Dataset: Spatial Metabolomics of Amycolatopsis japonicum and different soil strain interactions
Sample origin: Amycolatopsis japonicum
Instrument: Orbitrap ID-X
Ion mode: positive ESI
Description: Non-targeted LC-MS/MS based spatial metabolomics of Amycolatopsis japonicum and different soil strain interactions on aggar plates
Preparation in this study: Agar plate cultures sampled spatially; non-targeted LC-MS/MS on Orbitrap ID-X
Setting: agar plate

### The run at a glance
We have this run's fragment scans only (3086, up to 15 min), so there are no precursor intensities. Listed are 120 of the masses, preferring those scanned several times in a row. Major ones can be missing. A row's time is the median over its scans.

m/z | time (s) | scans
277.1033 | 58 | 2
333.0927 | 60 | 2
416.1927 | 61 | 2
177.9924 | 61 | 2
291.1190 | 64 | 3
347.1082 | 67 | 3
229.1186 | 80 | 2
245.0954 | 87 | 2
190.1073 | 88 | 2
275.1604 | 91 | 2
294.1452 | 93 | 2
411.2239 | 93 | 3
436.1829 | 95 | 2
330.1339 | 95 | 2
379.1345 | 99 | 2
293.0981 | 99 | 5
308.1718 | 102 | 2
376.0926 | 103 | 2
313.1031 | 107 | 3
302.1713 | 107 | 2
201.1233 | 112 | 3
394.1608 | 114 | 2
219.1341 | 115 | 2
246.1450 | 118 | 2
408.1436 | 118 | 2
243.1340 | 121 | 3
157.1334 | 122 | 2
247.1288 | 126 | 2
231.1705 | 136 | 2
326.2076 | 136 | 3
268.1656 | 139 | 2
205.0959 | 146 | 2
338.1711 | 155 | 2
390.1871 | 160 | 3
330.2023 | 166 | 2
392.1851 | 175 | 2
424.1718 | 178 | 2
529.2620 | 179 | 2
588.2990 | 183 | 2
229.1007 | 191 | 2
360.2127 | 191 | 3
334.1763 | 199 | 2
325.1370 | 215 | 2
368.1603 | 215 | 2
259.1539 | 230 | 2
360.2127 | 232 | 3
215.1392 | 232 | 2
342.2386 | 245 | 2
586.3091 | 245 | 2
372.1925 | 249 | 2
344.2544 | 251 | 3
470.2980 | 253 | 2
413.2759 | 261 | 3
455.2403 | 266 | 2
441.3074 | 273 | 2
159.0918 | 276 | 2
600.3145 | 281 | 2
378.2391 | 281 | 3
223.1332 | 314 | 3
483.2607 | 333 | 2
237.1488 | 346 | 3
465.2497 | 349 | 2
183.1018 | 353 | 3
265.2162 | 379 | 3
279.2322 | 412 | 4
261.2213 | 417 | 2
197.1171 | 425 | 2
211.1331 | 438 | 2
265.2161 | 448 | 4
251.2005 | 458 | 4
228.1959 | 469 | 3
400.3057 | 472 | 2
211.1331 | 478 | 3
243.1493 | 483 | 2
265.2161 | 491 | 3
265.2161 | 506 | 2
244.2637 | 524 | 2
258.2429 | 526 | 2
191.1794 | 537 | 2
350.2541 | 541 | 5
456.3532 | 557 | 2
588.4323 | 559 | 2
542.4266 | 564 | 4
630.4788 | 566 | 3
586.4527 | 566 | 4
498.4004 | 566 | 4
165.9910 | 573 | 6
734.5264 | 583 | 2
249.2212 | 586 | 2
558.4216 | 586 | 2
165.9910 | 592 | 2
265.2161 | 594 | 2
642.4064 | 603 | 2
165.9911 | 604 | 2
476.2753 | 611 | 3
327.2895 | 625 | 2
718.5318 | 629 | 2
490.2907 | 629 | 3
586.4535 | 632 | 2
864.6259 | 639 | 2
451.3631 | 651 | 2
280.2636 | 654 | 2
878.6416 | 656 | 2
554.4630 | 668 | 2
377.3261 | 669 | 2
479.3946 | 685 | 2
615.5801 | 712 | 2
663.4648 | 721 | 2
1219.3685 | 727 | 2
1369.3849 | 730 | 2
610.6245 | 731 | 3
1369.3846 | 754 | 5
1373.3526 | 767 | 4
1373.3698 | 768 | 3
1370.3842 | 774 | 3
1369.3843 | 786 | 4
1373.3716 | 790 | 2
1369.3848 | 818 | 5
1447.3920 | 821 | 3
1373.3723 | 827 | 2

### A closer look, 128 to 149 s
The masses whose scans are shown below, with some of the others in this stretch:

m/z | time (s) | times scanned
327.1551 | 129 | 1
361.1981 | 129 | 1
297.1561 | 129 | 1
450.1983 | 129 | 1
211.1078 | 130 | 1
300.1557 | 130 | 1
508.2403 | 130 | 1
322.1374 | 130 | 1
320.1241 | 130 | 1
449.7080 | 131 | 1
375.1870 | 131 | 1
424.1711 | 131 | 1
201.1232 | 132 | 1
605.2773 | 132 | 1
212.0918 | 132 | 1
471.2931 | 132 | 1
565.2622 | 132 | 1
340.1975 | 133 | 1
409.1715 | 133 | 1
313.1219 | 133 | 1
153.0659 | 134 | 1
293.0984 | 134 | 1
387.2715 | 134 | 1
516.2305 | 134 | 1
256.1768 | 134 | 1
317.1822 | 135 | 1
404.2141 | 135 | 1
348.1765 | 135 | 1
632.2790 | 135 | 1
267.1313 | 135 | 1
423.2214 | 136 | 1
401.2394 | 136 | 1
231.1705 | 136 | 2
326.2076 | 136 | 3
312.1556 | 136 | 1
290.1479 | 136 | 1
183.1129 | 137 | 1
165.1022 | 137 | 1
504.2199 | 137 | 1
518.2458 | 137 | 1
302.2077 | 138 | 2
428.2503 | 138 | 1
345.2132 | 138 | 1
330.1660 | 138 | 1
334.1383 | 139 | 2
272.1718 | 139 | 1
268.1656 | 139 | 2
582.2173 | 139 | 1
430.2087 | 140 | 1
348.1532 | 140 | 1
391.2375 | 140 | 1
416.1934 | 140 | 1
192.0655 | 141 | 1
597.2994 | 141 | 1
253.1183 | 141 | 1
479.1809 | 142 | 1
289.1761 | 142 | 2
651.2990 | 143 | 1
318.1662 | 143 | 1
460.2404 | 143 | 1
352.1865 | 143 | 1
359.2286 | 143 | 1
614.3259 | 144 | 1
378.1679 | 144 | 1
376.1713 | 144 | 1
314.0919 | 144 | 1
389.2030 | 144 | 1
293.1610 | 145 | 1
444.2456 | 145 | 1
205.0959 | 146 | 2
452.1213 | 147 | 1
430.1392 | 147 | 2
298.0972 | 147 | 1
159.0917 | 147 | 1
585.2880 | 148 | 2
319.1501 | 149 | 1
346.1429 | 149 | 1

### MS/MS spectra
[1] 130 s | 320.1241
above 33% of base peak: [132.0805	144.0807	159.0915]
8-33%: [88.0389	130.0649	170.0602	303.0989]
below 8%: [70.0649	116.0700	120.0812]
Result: Likely Tryptophyl-Aspartate, NC(Cc1c[nH]c2ccccc12)C(=O)NC(CC(=O)O)C(=O)O or a close isomer (C15H17N3O5, [M+H]+).
Peak assignments: 70.0649 C4H8N+ | 88.0389 C3H6NO2+ | 116.0700 C5H10NO2+ | 130.0649 C9H8N+ loss of C6H10N2O5 | 132.0805 C9H10N+ loss of C6H8N2O5 | 144.0807 C10H10N+ loss of C5H8N2O5 | 159.0915 C10H11N2+ loss of C5H7NO5 | 170.0602 C11H8NO+ loss of C4H10N2O4

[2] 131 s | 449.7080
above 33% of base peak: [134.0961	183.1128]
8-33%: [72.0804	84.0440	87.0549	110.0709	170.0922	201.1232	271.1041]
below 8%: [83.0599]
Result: By mass alone: 170.0922 C7H12N3O2+, 134.0961 C9H12N+, 110.0709 C5H8N3+, 87.0549 C3H7N2O+, 84.0440 C4H6NO+, 83.0599 C4H7N2+, 72.0804 C4H10N+.

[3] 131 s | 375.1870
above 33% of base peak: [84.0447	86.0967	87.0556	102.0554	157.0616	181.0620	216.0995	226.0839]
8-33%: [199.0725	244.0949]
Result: Tentatively Asn-Glu-Ile, CCC(C)C(NC(=O)C(CCC(=O)O)NC(=O)C(N)CC(N)=O)C(=O)O or a related isomer (C15H26N4O7, [M+H]+).
Structure candidates for C15H26N4O7 [M+H]+, most likely first: Asn-Glu-Ile, CCC(C)C(NC(=O)C(CCC(=O)O)NC(=O)C(N)CC(N)=O)C(=O)O (0.34) | Asn-Glu-Leu, CC(C)CC(NC(=O)C(CCC(=O)O)NC(=O)C(N)CC(N)=O)C(=O)O (0.03) | other (0.63)
Peak assignments: 84.0447 C4H6NO+ | 86.0967 C5H12N+ | 87.0556 C3H7N2O+ | 102.0554 C4H8NO2+ | 244.0949 C12H12N4O2+•

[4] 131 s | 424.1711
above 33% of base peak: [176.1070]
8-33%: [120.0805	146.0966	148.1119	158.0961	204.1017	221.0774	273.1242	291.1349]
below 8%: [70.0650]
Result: Likely formula C19H25N3O8 ([M+H]+, ion C19H26N3O8+). This scan alone may not settle the call.
Structure candidates for C19H25N3O8 [M+H]+, most likely first: Glu-Phe-Glu, NC(CCC(=O)O)C(=O)NC(Cc1ccccc1)C(=O)NC(CCC(=O)O)C(=O)O (0.47) | other (0.53)
Peak assignments: 70.0650 C4H8N+ | 120.0805 C8H10N+ | 146.0966 C10H12N+ | 148.1119 C10H14N+ | 158.0961 C11H12N+ | 176.1070 C11H14NO+ | 204.1017 C12H14NO2+ | 221.0774 C7H13N2O6+

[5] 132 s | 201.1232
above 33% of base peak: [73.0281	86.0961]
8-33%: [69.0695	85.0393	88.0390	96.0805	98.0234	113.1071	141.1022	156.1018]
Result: Ion formula C9H17N2O3+; adduct and structure open.
Peak assignments: 69.0695 C5H9+ loss of C4H8N2O3 | 73.0281 C3H5O2+ loss of C6H12N2O | 85.0393 C3H5N2O+ loss of C6H12O2 | 86.0961 C5H12N+ loss of C4H5NO3 | 88.0390 C3H6NO2+ loss of C6H11NO | 96.0805 C6H10N+ loss of C3H7NO3 | 98.0234 C4H4NO2+ loss of C5H13NO | 113.1071 C6H13N2+ loss of C3H4O3 | 141.1022 C7H13N2O+ loss of C2H4O2 | 156.1018 C8H14NO2+ loss of CH3NO

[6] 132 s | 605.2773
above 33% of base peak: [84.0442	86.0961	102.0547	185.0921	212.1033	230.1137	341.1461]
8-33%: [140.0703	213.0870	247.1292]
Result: Tentative composition C24H41N6O12+. This spectrum alone may not be enough to confirm it.
Peak assignments: 84.0442 C4H6NO+ | 86.0961 C5H12N+ | 102.0547 C4H8NO2+ | 140.0703 C7H10NO2+ | 185.0921 C8H13N2O3+ | 212.1033 C9H14N3O3+ | 230.1137 C9H16N3O4+

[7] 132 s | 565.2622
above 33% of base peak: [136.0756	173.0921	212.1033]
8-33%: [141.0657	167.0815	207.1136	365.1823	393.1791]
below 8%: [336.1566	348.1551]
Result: By mass alone: 173.0921 C7H13N2O3+, 167.0815 C8H11N2O2+, 141.0657 C6H9N2O2+, 136.0756 C8H10NO+.

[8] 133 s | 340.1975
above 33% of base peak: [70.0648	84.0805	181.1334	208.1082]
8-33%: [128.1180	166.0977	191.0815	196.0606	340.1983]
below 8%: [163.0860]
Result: Tentative composition C15H26N5O4+.
Peak assignments: 70.0648 C4H8N+ | 84.0805 C5H10N+ | 128.1180 C6H14N3+ | 163.0860 C9H11N2O+ loss of C6H15N3O3 | 166.0977 C8H12N3O+ loss of C7H14N2O3 | 181.1334 C10H17N2O+ loss of C5H9N3O3 | 191.0815 C10H11N2O2+ loss of C5H15N3O2 | 196.0606 C9H10NO4+ loss of C6H16N4 | 208.1082 C10H14N3O2+ loss of C5H12N2O2 | 340.1983 C15H26N5O4+ precursor

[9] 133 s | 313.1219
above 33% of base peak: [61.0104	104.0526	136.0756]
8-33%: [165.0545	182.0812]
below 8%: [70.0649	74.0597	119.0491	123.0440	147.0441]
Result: Likely Methionyl-tyrosine, CSCCC(N)C(=O)NC(Cc1ccc(O)cc1)C(=O)O or a close isomer (C14H20N2O4S, [M+H]+).
Peak assignments: 61.0104 C2H5S+ | 70.0649 C4H8N+ | 74.0597 C3H8NO+ | 104.0526 C4H10NS+ | 119.0491 C8H7O+ loss of C6H14N2O3S | 123.0440 C7H7O2+ loss of C7H14N2O2S | 136.0756 C8H10NO+ loss of C6H11NO3S | 147.0441 C9H7O2+ loss of C5H14N2O2S | 165.0545 C9H9O3+ loss of C5H12N2OS | 182.0812 C9H12NO3+ loss of C5H9NOS

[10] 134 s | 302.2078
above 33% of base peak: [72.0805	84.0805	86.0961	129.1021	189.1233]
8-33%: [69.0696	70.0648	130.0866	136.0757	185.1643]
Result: Likely formula C14H27N3O4 ([M+H]+, ion C14H28N3O4+). This scan alone may not settle the call.
Structure candidates for C14H27N3O4 [M+H]+, most likely first: Ile-Val-Ala, CCC(C)C(N)C(=O)NC(C(=O)NC(C)C(=O)O)C(C)C (0.17) | Val-Ile-Ala, CCC(C)C(NC(=O)C(N)C(C)C)C(=O)NC(C)C(=O)O (0.03) | other (0.80)
Peak assignments: 69.0696 C5H9+ | 70.0648 C4H8N+ | 72.0805 C4H10N+ | 84.0805 C5H10N+ | 86.0961 C5H12N+ | 129.1021 C6H13N2O+ loss of C8H15NO3 | 130.0866 C6H12NO2+ loss of C8H16N2O2 | 136.0757 C8H10NO+ | 185.1643 C10H21N2O+ loss of C4H7NO3 | 189.1233 C8H17N2O3+ loss of C6H11NO

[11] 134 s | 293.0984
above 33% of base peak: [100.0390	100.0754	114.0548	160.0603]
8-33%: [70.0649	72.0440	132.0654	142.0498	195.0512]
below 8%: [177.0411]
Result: Putatively EDDS (C10H16N2O8, [M+H]+): O=C(O)CC(NCCNC(CC(=O)O)C(=O)O)C(=O)O.
Peak assignments: 70.0649 C4H8N+ | 72.0440 C3H6NO+ | 100.0390 C4H6NO2+ loss of C6H11NO6 | 114.0548 C5H8NO2+ loss of C5H9NO6 | 132.0654 C5H10NO3+ loss of C5H7NO5 | 142.0498 C6H8NO3+ loss of C4H9NO5 | 160.0603 C6H10NO4+ loss of C4H7NO4

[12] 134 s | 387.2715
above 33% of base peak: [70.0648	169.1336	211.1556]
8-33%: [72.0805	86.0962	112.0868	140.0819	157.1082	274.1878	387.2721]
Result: Likely formula C17H34N6O4 ([M+H]+, ion C17H35N6O4+). Class: Polypeptides.
Structure candidates for C17H34N6O4 [M+H]+, most likely first: Arg-Val-Ile, CCC(C)C(NC(=O)C(NC(=O)C(N)CCCN=C(N)N)C(C)C)C(=O)O (0.17) | Arg-Val-Leu, CC(C)CC(NC(=O)C(NC(=O)C(N)CCCN=C(N)N)C(C)C)C(=O)O (0.09) | other (0.74)
Peak assignments: 70.0648 C4H8N+ | 72.0805 C4H10N+ | 86.0962 C5H12N+ | 112.0868 C5H10N3+ | 140.0819 C6H10N3O+ | 157.1082 C6H13N4O+ | 169.1336 C9H17N2O+ | 211.1556 C10H19N4O+ loss of C7H16N2O3 | 274.1878 C11H24N5O3+ loss of C6H11NO | 387.2721 C17H35N6O4+ precursor

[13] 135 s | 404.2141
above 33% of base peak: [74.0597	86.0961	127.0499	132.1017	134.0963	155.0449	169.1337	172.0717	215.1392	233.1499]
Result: Tentative composition C16H30N5O7+.
Peak assignments: 74.0597 C3H8NO+ | 86.0961 C5H12N+ | 127.0499 C5H7N2O2+ | 132.1017 C6H14NO2+ | 134.0963 C9H12N+ | 155.0449 C6H7N2O3+ | 169.1337 C9H17N2O+ | 172.0717 C6H10N3O3+ | 215.1392 C10H19N2O3+ loss of C6H11N3O4 | 233.1499 C10H21N2O4+ loss of C6H9N3O3

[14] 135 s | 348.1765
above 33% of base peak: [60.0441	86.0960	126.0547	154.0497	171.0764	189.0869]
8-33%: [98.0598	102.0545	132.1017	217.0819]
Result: Likely formula C14H25N3O7 ([M+H]+, ion C14H26N3O7+).
Structure candidates for C14H25N3O7 [M+H]+, most likely first: Ser-Glu-Leu, CC(C)CC(NC(=O)C(CCC(=O)O)NC(=O)C(N)CO)C(=O)O (0.24) | Ser-Glu-Ile, CCC(C)C(NC(=O)C(CCC(=O)O)NC(=O)C(N)CO)C(=O)O (0.07) | other (0.69)
Peak assignments: 60.0441 C2H6NO+ | 86.0960 C5H12N+ | 98.0598 C5H8NO+ | 102.0545 C4H8NO2+ | 126.0547 C6H8NO2+ | 132.1017 C6H14NO2+ | 154.0497 C7H8NO3+ loss of C7H18N2O4 | 171.0764 C7H11N2O3+ loss of C7H15NO4 | 189.0869 C7H13N2O4+ loss of C7H13NO3 | 217.0819 C8H13N2O5+ loss of C6H13NO2

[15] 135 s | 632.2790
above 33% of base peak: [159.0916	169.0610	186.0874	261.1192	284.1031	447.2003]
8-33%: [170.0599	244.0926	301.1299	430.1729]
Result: By mass alone: 169.0610 C7H9N2O3+, 159.0916 C10H11N2+.

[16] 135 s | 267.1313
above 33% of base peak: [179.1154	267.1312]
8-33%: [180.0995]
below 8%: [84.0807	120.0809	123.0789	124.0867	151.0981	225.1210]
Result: Likely formula C11H20N2O4 ([M+Na]+, ion C11H20N2NaO4+). Class: Carboxylic acids and derivatives.
Structure candidates for C11H20N2O4 [M+Na]+, most likely first: CC(=O)NCCCCCC(NC(C)=O)C(=O)O (in silico) (0.08) | CC(=O)NC(CCCCN(C)C(C)=O)C(=O)O (in silico) (0.07) | other (0.85)
Peak assignments: 179.1154 C8H16N2NaO+ loss of C3H4O3 | 180.0995 C8H15NNaO2+ loss of C3H5NO2 | 225.1210 C9H18N2NaO3+ loss of C2H2O | 267.1312 C11H20N2NaO4+ precursor

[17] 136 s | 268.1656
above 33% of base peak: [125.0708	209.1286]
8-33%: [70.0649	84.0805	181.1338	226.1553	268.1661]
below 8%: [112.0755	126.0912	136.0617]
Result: Likely formula C13H21N3O3 ([M+H]+, ion C13H22N3O3+). Class: Carboxylic acids and derivatives.
Structure candidates for C13H21N3O3 [M+H]+, most likely first: CC(=O)NCCCCC1NC(=O)C2CCCN2C1=O (in silico) (0.21) | other (0.79)
Peak assignments: 70.0649 C4H8N+ loss of C9H14N2O3 | 84.0805 C5H10N+ loss of C8H12N2O3 | 112.0755 C6H10NO+ loss of C7H12N2O2 | 125.0708 C6H9N2O+ loss of C7H13NO2 | 126.0912 C7H12NO+ loss of C6H10N2O2 | 181.1338 C10H17N2O+ loss of C3H5NO2 | 209.1286 C11H17N2O2+ loss of C2H5NO | 226.1553 C11H20N3O2+ loss of C2H2O | 268.1661 C13H22N3O3+ precursor

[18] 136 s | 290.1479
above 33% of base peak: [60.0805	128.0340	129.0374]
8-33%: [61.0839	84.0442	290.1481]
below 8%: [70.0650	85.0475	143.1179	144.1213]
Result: Elutes with scan 17, and the two masses fit one molecule, C13H21N3O3, as [M+H]+ there and [M+Na]+ here. That would make the ion C13H21N3NaO3+.
Peak assignments: 60.0805 C3H10N+ | 70.0650 C4H8N+ | 84.0442 C4H6NO+ | 128.0340 C5H6NO3+ loss of C8H15N2Na | 143.1179 C7H15N2O+ loss of C6H6NNaO2 | 290.1481 C13H21N3NaO3+ precursor

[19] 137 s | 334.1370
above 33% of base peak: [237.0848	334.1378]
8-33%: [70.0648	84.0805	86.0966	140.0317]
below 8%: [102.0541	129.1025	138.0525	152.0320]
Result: Likely formula C14H21N3O5 ([M+Na]+, ion C14H21N3NaO5+).
Structure candidates for C14H21N3O5 [M+Na]+, most likely first: CC(=O)NCC(=O)N1CCCC1C(=O)N1CCCC1C(=O)O (in silico) (0.15) | CC(NC=O)C(=O)N1CCCC1C(=O)N1CCCC1C(=O)O (in silico) (0.04) | other (0.81)
Peak assignments: 70.0648 C4H8N+ | 84.0805 C5H10N+ | 86.0966 C5H12N+ | 102.0541 C4H8NO2+ | 129.1025 C6H13N2O+ | 138.0525 C5H9NNaO2+ loss of C9H12N2O3 | 140.0317 C4H7NNaO3+ loss of C10H14N2O2 | 152.0320 C5H7NNaO3+ loss of C9H14N2O2 | 237.0848 C9H14N2NaO4+ loss of C5H7NO | 334.1378 C14H21N3NaO5+ precursor

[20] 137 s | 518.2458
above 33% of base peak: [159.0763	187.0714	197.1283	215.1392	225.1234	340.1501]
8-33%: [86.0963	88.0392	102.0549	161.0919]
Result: Tentative composition C21H36N5O10+.
Peak assignments: 86.0963 C5H12N+ | 88.0392 C3H6NO2+ | 102.0549 C4H8NO2+ | 159.0763 C6H11N2O3+ | 161.0919 C6H13N2O3+ | 187.0714 C7H11N2O4+ | 197.1283 C10H17N2O2+ | 215.1392 C10H19N2O3+ | 225.1234 C11H17N2O3+ | 340.1501 C15H22N3O6+ loss of C6H14N2O4

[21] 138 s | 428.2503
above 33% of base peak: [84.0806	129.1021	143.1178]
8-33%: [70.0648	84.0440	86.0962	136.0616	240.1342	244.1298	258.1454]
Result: Tentative composition C19H34N5O6+.
Peak assignments: 70.0648 C4H8N+ | 84.0440 C4H6NO+ | 84.0806 C5H10N+ | 86.0962 C5H12N+ | 129.1021 C6H13N2O+ | 136.0616 C5H6N5+ | 143.1178 C7H15N2O+ | 240.1342 C11H18N3O3+ loss of C8H16N2O3

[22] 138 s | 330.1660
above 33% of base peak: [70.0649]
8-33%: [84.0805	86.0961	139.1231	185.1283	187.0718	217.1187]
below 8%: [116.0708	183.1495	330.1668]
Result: Tentative composition C14H24N3O6+.
Peak assignments: 70.0649 C4H8N+ | 84.0805 C5H10N+ | 86.0961 C5H12N+ | 116.0708 C5H10NO2+ | 139.1231 C8H15N2+ loss of C6H9NO6 | 183.1495 C10H19N2O+ loss of C4H5NO5 | 185.1283 C9H17N2O2+ loss of C5H7NO4 | 187.0718 C7H11N2O4+ loss of C7H13NO2 | 217.1187 C9H17N2O4+ loss of C5H7NO2 | 330.1668 C14H24N3O6+ precursor

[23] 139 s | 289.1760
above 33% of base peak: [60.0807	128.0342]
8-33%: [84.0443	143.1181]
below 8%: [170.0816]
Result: Tentative composition C13H25N2O5+.
Peak assignments: 60.0807 C3H10N+ | 84.0443 C4H6NO+ | 128.0342 C5H6NO3+ loss of C8H19NO2 | 143.1181 C7H15N2O+ loss of C6H10O4 | 170.0816 C8H12NO3+ loss of C5H13NO2

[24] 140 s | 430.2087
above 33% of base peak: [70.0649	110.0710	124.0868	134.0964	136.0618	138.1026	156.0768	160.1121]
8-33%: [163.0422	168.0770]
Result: Ranked ion formulas (unconfirmed): C21H28N5O5+ 0.49. By mass alone: 160.1121 C11H14N+, 156.0768 C6H10N3O2+, 138.1026 C7H12N3+, 136.0618 C5H6N5+, 134.0964 C9H12N+, 124.0868 C6H10N3+, 110.0710 C5H8N3+, 70.0649 C4H8N+.

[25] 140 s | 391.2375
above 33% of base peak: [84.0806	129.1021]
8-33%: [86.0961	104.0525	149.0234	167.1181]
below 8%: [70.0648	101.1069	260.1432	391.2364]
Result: Tentatively Leu-Lys-Met, CSCCC(NC(=O)C(CCCCN)NC(=O)C(N)CC(C)C)C(=O)O or a related isomer (C17H34N4O4S, [M+H]+).
Peak assignments: 70.0648 C4H8N+ | 84.0806 C5H10N+ | 86.0961 C5H12N+ | 101.1069 C5H13N2+ | 104.0525 C4H10NS+ | 129.1021 C6H13N2O+ | 149.0234 C8H5O3+ | 167.1181 C9H15N2O+ | 260.1432 C11H22N3O2S+ loss of C6H13NO2 | 391.2364 C17H35N4O4S+ precursor

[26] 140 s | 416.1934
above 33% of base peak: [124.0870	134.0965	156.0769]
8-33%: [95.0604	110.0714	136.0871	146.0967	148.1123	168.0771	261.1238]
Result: Likely formula C20H25N5O5 ([M+H]+, ion C20H26N5O5+).
Peak assignments: 95.0604 C5H7N2+ | 110.0714 C5H8N3+ | 124.0870 C6H10N3+ | 134.0965 C9H12N+ | 136.0871 C7H10N3+ | 146.0967 C10H12N+ | 148.1123 C10H14N+ | 156.0769 C6H10N3O2+ | 168.0771 C7H10N3O2+ | 261.1238 C14H17N2O3+ loss of C6H9N3O2

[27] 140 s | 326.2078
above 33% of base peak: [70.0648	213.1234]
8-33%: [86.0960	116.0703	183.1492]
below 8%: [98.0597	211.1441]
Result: Tentatively Ile-Pro-Pro, CCC(C)C(N)C(=O)N1CCCC1C(=O)N1CCCC1C(=O)O or a related isomer (C16H27N3O4, [M+H]+).
Peak assignments: 70.0648 C4H8N+ | 86.0960 C5H12N+ | 98.0597 C5H8NO+ | 116.0703 C5H10NO2+ | 183.1492 C10H19N2O+ loss of C6H9NO3 | 211.1441 C11H19N2O2+ loss of C5H9NO2 | 213.1234 C10H17N2O3+ loss of C6H11NO

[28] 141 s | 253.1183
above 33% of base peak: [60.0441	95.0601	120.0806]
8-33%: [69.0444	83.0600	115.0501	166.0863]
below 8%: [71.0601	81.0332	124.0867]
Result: Tentatively Ser-phe, NC(CO)C(=O)NC(Cc1ccccc1)C(=O)O or a related isomer (C12H16N2O4, [M+H]+).
Peak assignments: 60.0441 C2H6NO+ loss of C10H11NO3 | 69.0444 C3H5N2+ loss of C9H12O4 | 71.0601 C3H7N2+ loss of C9H10O4 | 81.0332 C5H5O+ loss of C7H12N2O3 | 83.0600 C4H7N2+ loss of C8H10O4 | 95.0601 C5H7N2+ loss of C7H10O4 | 115.0501 C4H7N2O2+ loss of C8H10O2 | 120.0806 C8H10N+ loss of C4H7NO4 | 166.0863 C9H12NO2+ loss of C3H5NO2

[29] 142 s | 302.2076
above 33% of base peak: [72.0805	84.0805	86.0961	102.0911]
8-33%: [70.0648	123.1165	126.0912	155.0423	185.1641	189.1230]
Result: Likely formula C14H27N3O4 ([M+H]+, ion C14H28N3O4+).
Peak assignments: 70.0648 C4H8N+ | 72.0805 C4H10N+ | 84.0805 C5H10N+ | 86.0961 C5H12N+ | 102.0911 C5H12NO+ | 123.1165 C9H15+ loss of C5H13N3O4 | 126.0912 C7H12NO+ loss of C7H16N2O3 | 185.1641 C10H21N2O+ loss of C4H7NO3 | 189.1230 C8H17N2O3+ loss of C6H11NO

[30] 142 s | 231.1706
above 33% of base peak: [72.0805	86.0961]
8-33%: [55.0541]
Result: Tentatively ValylIsoleucine, CCC(C)C(NC(=O)C(N)C(C)C)C(=O)O or a related isomer (C11H22N2O3, [M+H]+).
Peak assignments: 55.0541 C4H7+ loss of C7H16N2O3 | 72.0805 C4H10N+ loss of C7H13NO3 | 86.0961 C5H12N+ loss of C6H11NO3

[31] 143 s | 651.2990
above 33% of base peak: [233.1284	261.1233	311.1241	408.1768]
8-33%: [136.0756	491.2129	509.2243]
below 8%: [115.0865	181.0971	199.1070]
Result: Tentative composition C29H43N6O11+.
Peak assignments: 115.0865 C5H11N2O+ | 136.0756 C8H10NO+ | 181.0971 C9H13N2O2+ | 199.1070 C9H15N2O3+ | 233.1284 C13H17N2O2+ | 261.1233 C14H17N2O3+ | 408.1768 C19H26N3O7+ | 491.2129 C23H31N4O8+ loss of C6H12N2O3 | 509.2243 C23H33N4O9+ loss of C6H10N2O2

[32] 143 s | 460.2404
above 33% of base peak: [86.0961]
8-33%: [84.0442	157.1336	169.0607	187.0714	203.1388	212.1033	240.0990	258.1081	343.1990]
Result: Tentative composition C19H34N5O8+. This spectrum alone may not be enough to confirm it.
Peak assignments: 84.0442 C4H6NO+ | 86.0961 C5H12N+ | 157.1336 C8H17N2O+ | 169.0607 C7H9N2O3+ | 187.0714 C7H11N2O4+ | 203.1388 C9H19N2O3+ | 212.1033 C9H14N3O3+ | 240.0990 C12H16O5+• | 258.1081 C10H16N3O5+

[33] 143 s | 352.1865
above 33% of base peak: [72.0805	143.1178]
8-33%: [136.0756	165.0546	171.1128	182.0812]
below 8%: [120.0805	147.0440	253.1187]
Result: Tentatively Val-Ala-Tyr, CC(NC(=O)C(N)C(C)C)C(=O)NC(Cc1ccc(O)cc1)C(=O)O or a related isomer (C17H25N3O5, [M+H]+).
Peak assignments: 72.0805 C4H10N+ | 136.0756 C8H10NO+ | 143.1178 C7H15N2O+ | 165.0546 C9H9O3+ loss of C8H17N3O2 | 171.1128 C8H15N2O2+ loss of C9H11NO3 | 182.0812 C9H12NO3+ loss of C8H14N2O2 | 253.1187 C12H17N2O4+ loss of C5H9NO

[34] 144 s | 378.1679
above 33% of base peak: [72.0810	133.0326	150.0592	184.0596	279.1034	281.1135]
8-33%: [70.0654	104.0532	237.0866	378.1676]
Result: Likely formula C15H27N3O6S ([M+H]+, ion C15H28N3O6S+).
Structure candidates for C15H27N3O6S [M+H]+, most likely first: CSCCC(NC(=O)CCC(NC(=O)C(N)C(C)C)C(=O)O)C(=O)O (in silico) (0.22) | other (0.78)
Peak assignments: 70.0654 C4H8N+ | 72.0810 C4H10N+ | 104.0532 C4H10NS+ | 133.0326 C5H9O2S+ | 184.0596 C8H10NO4+ loss of C7H18N2O2S | 279.1034 C13H17N3O2S+• | 281.1135 C13H17N2O5+ | 378.1676 C15H28N3O6S+ precursor

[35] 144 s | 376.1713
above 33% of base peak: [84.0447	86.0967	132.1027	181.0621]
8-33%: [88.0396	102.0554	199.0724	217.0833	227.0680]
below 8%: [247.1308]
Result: Tentatively Glu-Asp-Ile, CCC(C)C(NC(=O)C(CC(=O)O)NC(=O)C(N)CCC(=O)O)C(=O)O or a related isomer (C15H25N3O8, [M+H]+).
Structure candidates for C15H25N3O8 [M+H]+, most likely first: Glu-Asp-Ile, CCC(C)C(NC(=O)C(CC(=O)O)NC(=O)C(N)CCC(=O)O)C(=O)O (0.28) | Glu-Asp-Leu, CC(C)CC(NC(=O)C(CC(=O)O)NC(=O)C(N)CCC(=O)O)C(=O)O (0.05) | other (0.67)
Peak assignments: 84.0447 C4H6NO+ | 86.0967 C5H12N+ | 88.0396 C3H6NO2+ | 102.0554 C4H8NO2+ | 132.1027 C6H14NO2+ | 227.0680 C12H9N3O2+•

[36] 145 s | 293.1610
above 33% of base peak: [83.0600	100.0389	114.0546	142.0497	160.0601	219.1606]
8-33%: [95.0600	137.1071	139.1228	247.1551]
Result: Losses from the precursor: CH2O2 to 247.1551, C2H2O3 to 219.1606. By mass alone: 142.0497 C6H8NO3+, 139.1228 C8H15N2+, 137.1071 C8H13N2+, 114.0546 C5H8NO2+, 100.0389 C4H6NO2+, 95.0600 C5H7N2+, 83.0600 C4H7N2+.

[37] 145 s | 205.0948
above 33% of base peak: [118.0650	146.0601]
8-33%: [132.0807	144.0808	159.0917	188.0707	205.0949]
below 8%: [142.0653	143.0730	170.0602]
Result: Likely formula C9H14N2O2 ([M+Na]+, ion C9H14N2NaO2+). This ion alone may not settle the call.
Peak assignments: 118.0650 C8H8N+ | 132.0807 C9H10N+ | 146.0601 C9H8NO+ | 205.0949 C9H14N2NaO2+ precursor

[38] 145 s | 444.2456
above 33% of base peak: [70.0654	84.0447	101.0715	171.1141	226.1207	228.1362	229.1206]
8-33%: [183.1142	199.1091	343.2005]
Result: Tentative composition C19H34N5O7+.
Peak assignments: 70.0654 C4H8N+ | 84.0447 C4H6NO+ | 101.0715 C4H9N2O+ | 199.1091 C12H13N3+• | 226.1207 C13H14N4+• | 229.1206 C13H15N3O+• | 343.2005 C18H25N5O2+•

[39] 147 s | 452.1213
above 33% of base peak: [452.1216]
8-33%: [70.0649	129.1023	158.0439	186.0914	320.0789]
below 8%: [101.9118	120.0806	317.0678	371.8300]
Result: Tentative composition C16H23N5NaO7S+. This scan alone may not settle the call.
Peak assignments: 70.0649 C4H8N+ | 120.0806 C8H10N+ | 129.1023 C6H13N2O+ | 452.1216 C16H23N5NaO7S+ precursor

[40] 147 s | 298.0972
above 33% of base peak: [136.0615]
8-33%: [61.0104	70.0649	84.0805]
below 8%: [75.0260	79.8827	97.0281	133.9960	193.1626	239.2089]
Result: Tentatively 5'-methylthioadenosine, CSCC1OC(n2cnc3c(N)ncnc32)C(O)C1O (C11H15N5O3S, [M+H]+).
Structure candidates for C11H15N5O3S [M+H]+, most likely first: 5'-methylthioadenosine, CSCC1OC(n2cnc3c(N)ncnc32)C(O)C1O (0.61) | other (0.39)
Peak assignments: 61.0104 C2H5S+ | 70.0649 C4H8N+ | 75.0260 C3H7S+ | 84.0805 C5H10N+ | 97.0281 C5H5O2+ | 136.0615 C5H6N5+ loss of C6H10O3S

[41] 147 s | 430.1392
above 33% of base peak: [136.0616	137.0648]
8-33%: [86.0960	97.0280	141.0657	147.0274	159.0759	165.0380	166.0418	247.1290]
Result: Likely formula C16H23N5O7S ([M+H]+, ion C16H24N5O7S+). This scan alone may not settle the call.
Structure candidates for C16H23N5O7S [M+H]+, most likely first: CSCC1OC(n2cnc3c(NC4OC(CO)C(O)C4O)ncnc32)C(O)C1O (in silico) (0.16) | other (0.84)
Peak assignments: 86.0960 C5H12N+ | 97.0280 C5H5O2+ | 136.0616 C5H6N5+ | 141.0657 C6H9N2O2+ | 159.0759 C6H11N2O3+ | 247.1290 C10H19N2O5+ loss of C6H5N3O2S

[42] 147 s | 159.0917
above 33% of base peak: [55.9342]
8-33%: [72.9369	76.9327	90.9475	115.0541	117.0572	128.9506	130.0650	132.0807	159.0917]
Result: Tentative composition C10H11N2+. This spectrum alone may not be enough to confirm it. Some main peaks are unassigned, so the spectrum may be mixed.

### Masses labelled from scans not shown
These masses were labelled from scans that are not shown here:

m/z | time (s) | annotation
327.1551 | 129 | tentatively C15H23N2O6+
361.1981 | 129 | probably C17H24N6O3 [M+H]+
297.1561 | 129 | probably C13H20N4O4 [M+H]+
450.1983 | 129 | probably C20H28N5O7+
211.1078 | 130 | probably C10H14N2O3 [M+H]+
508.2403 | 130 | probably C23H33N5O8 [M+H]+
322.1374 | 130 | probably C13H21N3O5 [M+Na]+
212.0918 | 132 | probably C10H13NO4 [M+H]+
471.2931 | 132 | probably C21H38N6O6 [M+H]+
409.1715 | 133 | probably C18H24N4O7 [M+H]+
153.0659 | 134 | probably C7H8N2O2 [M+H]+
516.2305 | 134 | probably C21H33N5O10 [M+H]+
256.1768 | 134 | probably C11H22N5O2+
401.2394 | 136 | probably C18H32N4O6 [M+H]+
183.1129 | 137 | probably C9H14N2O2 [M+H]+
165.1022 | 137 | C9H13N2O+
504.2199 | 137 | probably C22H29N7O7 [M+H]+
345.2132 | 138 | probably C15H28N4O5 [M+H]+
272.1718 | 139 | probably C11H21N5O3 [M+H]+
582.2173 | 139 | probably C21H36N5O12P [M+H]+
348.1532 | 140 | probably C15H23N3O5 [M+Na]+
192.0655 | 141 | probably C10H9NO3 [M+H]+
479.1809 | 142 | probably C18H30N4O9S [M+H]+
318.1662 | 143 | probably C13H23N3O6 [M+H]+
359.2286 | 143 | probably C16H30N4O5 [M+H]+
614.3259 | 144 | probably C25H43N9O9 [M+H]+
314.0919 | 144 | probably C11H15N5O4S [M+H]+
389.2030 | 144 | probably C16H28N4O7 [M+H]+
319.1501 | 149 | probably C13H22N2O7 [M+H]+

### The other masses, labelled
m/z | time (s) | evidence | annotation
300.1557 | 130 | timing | probably [M+H]+ of the molecule that gives 322.1374 (C13H21N3O5)
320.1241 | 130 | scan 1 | likely Tryptophyl-Aspartate or an isomer, C15H17N3O5 [M+H]+
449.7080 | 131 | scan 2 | unknown
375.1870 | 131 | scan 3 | tentatively Asn-Glu-Ile or an isomer, C15H26N4O7 [M+H]+
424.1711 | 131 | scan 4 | probably C19H25N3O8 [M+H]+
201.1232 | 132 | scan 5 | C9H17N2O3+
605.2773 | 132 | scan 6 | tentatively C24H41N6O12+
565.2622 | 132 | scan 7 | unknown
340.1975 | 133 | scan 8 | tentatively C15H26N5O4+
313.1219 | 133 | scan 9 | likely Methionyl-tyrosine or an isomer, C14H20N2O4S [M+H]+
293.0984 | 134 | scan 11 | putatively EDDS, C10H16N2O8 [M+H]+
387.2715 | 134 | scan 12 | probably C17H34N6O4 [M+H]+
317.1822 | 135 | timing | probably [M+NH4]+ of the molecule that gives 322.1374 (C13H21N3O5)
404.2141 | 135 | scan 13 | tentatively C16H30N5O7+
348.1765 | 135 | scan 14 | probably C14H25N3O7 [M+H]+
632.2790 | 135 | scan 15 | unknown
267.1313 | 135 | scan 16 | probably C11H20N2O4 [M+Na]+
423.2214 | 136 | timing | probably [M+Na]+ of the molecule that gives 401.2394 (C18H32N4O6)
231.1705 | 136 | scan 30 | tentatively ValylIsoleucine or an isomer, C11H22N2O3 [M+H]+
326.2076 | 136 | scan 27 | tentatively Ile-Pro-Pro or an isomer, C16H27N3O4 [M+H]+
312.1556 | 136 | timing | probably [M+H]+ of the molecule that gives 334.1383 (C14H21N3O5)
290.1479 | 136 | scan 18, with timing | probably [M+Na]+ of the molecule that gives 268.1656 (C13H21N3O3)
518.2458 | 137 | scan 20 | tentatively C21H36N5O10+
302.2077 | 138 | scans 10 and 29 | probably C14H27N3O4 [M+H]+
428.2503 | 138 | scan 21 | tentatively C19H34N5O6+
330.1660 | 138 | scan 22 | tentatively C14H24N3O6+
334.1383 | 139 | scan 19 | probably C14H21N3O5 [M+Na]+
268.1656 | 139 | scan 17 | probably C13H21N3O3 [M+H]+
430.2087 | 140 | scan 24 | unknown
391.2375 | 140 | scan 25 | tentatively Leu-Lys-Met or an isomer, C17H34N4O4S [M+H]+
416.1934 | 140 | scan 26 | probably C20H25N5O5 [M+H]+
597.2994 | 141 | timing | probably [M+H-NH3]+ of the molecule that gives 614.3259 (C25H43N9O9)
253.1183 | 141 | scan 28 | tentatively Ser-phe or an isomer, C12H16N2O4 [M+H]+
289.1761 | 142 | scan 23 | tentatively C13H25N2O5+
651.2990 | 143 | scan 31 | tentatively C29H43N6O11+
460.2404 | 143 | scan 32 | tentatively C19H34N5O8+
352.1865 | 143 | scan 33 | tentatively Val-Ala-Tyr or an isomer, C17H25N3O5 [M+H]+
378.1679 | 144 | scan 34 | probably C15H27N3O6S [M+H]+
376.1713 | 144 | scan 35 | tentatively Glu-Asp-Ile or an isomer, C15H25N3O8 [M+H]+
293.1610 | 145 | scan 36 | unknown
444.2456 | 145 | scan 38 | tentatively C19H34N5O7+
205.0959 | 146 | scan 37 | probably C9H14N2O2 [M+Na]+
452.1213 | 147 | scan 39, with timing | probably [M+Na]+ of the molecule that gives 430.1392 (C16H23N5O7S)
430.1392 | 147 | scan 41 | probably C16H23N5O7S [M+H]+
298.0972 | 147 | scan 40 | tentatively 5'-methylthioadenosine, C11H15N5O3S [M+H]+
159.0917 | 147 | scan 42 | tentatively C10H11N2+ (the spectrum may be mixed)
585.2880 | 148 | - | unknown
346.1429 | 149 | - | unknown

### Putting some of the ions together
- At 130 s, 3 masses probably come from one molecule, C13H21N3O5: 322.1374 [M+Na]+, 300.1557 [M+H]+ and 317.1822 [M+NH4]+.
- At 136 s, 2 masses probably come from one molecule, C18H32N4O6: 401.2394 [M+H]+ and 423.2214 [M+Na]+.
- At 139 s, 2 masses probably come from one molecule, C14H21N3O5: 334.1383 [M+Na]+ and 312.1556 [M+H]+.
- At 139 s, 2 masses probably come from one molecule, C13H21N3O3: 268.1656 [M+H]+ and 290.1479 [M+Na]+.
- At 144 s, 2 masses probably come from one molecule, C25H43N9O9: 614.3259 [M+H]+ and 597.2994 [M+H-NH3]+.
- At 147 s, 2 masses probably come from one molecule, C16H23N5O7S: 430.1392 [M+H]+ and 452.1213 [M+Na]+.